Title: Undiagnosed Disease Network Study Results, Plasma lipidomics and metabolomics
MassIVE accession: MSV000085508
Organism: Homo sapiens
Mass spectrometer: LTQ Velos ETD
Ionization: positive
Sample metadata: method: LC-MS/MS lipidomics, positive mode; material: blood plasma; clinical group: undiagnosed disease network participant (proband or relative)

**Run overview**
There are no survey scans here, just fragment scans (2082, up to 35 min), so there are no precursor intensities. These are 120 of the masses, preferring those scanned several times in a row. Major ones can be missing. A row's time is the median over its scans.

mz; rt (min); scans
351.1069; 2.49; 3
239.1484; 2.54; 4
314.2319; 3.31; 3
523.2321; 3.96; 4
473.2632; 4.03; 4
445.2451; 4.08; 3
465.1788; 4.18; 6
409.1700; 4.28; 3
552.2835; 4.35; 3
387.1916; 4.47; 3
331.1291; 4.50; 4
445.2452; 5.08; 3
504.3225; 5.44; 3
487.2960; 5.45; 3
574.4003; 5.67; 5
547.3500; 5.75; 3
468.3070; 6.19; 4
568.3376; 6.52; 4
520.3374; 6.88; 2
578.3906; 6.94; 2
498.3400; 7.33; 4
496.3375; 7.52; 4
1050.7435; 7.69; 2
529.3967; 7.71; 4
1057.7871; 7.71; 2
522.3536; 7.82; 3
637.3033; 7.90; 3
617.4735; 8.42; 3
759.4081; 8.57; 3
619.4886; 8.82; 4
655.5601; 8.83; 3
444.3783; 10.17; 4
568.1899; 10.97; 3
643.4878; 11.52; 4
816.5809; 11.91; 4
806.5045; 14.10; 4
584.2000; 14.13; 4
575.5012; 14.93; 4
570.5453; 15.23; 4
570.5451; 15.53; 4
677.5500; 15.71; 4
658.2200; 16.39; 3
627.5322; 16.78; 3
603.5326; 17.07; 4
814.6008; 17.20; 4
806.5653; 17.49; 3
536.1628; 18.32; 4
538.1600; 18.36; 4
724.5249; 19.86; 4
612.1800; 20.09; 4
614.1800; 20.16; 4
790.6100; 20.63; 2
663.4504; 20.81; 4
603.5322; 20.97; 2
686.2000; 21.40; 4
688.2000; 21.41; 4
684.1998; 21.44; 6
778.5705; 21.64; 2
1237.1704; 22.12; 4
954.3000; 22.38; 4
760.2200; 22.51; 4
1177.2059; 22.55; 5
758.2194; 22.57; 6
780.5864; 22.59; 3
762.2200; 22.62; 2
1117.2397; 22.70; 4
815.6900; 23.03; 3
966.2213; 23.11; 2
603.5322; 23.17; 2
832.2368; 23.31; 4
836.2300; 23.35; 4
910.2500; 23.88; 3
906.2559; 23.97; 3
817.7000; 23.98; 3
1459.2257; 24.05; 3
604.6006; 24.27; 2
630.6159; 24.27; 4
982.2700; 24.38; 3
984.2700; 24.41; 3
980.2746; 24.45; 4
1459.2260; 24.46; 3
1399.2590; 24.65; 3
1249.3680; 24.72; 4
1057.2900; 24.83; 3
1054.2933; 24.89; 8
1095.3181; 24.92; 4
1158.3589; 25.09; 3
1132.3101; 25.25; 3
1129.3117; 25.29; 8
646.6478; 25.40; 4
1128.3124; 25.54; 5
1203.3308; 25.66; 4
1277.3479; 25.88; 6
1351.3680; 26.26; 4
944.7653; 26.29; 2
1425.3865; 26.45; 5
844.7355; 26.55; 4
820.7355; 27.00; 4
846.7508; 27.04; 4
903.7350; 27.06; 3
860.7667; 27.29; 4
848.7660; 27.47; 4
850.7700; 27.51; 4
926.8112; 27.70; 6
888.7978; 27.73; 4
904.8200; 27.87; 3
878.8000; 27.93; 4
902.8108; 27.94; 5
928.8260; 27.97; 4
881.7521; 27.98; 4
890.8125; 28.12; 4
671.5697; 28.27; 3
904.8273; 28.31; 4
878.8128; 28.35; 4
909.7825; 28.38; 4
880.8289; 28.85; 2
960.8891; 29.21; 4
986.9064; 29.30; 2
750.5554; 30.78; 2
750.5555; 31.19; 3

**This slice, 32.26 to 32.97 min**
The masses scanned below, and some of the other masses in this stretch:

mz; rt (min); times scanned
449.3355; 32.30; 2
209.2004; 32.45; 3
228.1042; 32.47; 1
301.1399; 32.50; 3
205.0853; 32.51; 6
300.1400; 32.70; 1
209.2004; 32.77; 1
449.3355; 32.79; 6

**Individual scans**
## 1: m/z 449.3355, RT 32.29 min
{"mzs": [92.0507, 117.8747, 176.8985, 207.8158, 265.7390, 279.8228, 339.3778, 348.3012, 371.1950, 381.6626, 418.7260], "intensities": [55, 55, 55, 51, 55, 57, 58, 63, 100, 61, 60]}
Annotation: Best ion formula, uncertain: C26H45N2O4+. A better scan would help confirm this.

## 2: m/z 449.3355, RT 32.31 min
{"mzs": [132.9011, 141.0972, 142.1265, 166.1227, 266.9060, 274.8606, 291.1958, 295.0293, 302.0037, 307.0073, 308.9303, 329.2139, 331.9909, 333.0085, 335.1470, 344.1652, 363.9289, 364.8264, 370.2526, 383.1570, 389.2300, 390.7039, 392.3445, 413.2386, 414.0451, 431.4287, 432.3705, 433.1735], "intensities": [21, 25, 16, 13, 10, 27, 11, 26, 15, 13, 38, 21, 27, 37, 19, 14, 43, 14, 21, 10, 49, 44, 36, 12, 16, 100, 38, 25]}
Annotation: Best ion formula, uncertain: C26H45N2O4+. A better scan would help confirm this. Much of the strong signal is not assigned to this ion.

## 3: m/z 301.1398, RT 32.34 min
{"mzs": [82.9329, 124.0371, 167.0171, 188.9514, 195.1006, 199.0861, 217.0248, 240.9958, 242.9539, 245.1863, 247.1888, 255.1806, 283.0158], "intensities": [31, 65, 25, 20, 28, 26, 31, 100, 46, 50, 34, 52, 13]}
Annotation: Best ion formula, uncertain: C16H22NaO4+. A better scan would help confirm this.

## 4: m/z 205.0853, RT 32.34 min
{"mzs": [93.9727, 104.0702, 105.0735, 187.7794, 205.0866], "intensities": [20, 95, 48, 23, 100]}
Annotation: Best ion formula, uncertain: C12H13O3+. A better scan would help confirm this.

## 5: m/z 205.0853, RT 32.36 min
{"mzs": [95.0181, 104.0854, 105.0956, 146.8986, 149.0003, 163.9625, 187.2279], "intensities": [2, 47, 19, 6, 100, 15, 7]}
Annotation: Best ion formula, uncertain: C12H13O3+. A better scan would help confirm this. Much of the strong signal is not assigned to this ion.

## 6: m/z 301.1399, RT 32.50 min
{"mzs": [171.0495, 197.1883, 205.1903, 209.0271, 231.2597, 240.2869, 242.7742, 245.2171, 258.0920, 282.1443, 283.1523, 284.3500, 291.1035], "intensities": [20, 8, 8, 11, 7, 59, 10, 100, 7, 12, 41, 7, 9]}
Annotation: Best ion formula, uncertain: C16H22NaO4+. A better scan would help confirm this.

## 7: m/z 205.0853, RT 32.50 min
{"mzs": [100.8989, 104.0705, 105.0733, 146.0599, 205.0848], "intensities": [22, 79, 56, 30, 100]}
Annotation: Composition C12H13O3+; not identified further. A better scan would help confirm this.

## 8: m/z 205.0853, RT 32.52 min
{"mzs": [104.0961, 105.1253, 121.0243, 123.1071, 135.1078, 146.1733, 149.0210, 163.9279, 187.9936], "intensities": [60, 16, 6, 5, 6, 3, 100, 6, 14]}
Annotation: Best ion formula, uncertain: C12H13O3+. A better scan would help confirm this. Much of the strong signal is not assigned to this ion.

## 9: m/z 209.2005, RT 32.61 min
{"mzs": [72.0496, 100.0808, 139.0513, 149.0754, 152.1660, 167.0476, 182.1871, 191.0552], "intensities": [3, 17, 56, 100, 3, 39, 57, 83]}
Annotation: Reads as siloxane background ion. A better scan would help confirm this.

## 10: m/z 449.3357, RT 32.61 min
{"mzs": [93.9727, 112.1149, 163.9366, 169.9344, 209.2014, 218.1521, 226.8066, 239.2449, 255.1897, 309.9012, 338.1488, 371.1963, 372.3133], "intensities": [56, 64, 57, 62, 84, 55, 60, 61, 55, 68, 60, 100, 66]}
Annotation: Best ion formula, uncertain: C26H45N2O4+. A better scan would help confirm this.

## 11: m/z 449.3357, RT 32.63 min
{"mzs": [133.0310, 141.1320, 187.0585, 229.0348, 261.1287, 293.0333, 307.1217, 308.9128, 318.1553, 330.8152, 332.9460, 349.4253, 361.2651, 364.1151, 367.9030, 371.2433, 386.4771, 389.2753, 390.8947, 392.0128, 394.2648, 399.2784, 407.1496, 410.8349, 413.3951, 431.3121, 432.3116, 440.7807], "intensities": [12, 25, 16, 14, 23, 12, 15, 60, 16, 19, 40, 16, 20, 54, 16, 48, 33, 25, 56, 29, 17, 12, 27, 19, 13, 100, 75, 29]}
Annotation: Best ion formula, uncertain: C26H45N2O4+.

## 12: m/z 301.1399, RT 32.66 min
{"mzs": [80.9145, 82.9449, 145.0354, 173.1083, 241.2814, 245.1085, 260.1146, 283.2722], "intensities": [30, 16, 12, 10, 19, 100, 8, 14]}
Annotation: Best ion formula, uncertain: C16H22NaO4+. A better scan would help confirm this.

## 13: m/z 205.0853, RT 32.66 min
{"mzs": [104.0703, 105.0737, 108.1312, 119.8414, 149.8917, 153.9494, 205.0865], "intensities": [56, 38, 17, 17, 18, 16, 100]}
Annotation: Composition C12H13O3+; not identified further. A better scan would help confirm this.

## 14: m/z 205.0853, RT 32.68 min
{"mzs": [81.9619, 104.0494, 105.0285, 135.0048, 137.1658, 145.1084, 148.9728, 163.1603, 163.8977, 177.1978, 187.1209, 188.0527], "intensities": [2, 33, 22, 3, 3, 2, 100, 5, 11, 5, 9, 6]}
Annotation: Best ion formula, uncertain: C12H13O3+. A better scan would help confirm this. Much of the strong signal is not assigned to this ion.

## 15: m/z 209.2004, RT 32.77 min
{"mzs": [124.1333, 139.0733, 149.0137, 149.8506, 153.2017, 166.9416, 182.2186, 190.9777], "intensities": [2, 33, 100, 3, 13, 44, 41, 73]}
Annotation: Reads as siloxane background ion. A better scan would help confirm this.

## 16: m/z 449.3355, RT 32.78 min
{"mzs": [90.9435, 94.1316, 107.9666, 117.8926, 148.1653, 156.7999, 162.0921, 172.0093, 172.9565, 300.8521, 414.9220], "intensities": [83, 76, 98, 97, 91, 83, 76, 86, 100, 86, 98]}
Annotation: Best ion formula, uncertain: C26H45N2O4+. A better scan would help confirm this.

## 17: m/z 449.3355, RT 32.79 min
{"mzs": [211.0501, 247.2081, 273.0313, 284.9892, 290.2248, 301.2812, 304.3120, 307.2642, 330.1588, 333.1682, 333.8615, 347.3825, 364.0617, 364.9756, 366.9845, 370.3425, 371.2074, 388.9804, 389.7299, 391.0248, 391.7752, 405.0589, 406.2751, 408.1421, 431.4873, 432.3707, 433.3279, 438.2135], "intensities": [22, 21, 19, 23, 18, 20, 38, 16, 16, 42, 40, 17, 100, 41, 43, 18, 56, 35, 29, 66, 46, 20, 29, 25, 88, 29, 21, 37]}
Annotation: Best ion formula, uncertain: C26H45N2O4+. A better scan would help confirm this. Much of the strong signal is not assigned to this ion.

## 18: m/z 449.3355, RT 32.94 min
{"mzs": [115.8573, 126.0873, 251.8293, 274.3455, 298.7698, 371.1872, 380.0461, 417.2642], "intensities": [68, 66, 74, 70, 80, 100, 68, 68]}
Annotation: Composition C26H45N2O4+; not identified further. A better scan would help confirm this.

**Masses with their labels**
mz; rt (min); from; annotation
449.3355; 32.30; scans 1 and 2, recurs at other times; tentatively C26H45N2O4+ (perhaps background, or a peak's tail)
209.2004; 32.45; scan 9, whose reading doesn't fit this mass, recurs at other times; unknown (perhaps background, or a peak's tail)
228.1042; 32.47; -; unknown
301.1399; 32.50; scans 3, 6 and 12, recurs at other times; tentatively C16H22NaO4+ (perhaps background, or a peak's tail)
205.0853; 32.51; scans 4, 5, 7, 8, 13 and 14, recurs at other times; tentatively C12H13O3+ (perhaps background, or a peak's tail)
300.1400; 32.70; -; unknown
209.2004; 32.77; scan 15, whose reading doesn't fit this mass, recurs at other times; unknown (perhaps background, or a peak's tail)
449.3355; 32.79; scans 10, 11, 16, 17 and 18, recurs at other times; tentatively C26H45N2O4+ (perhaps background, or a peak's tail)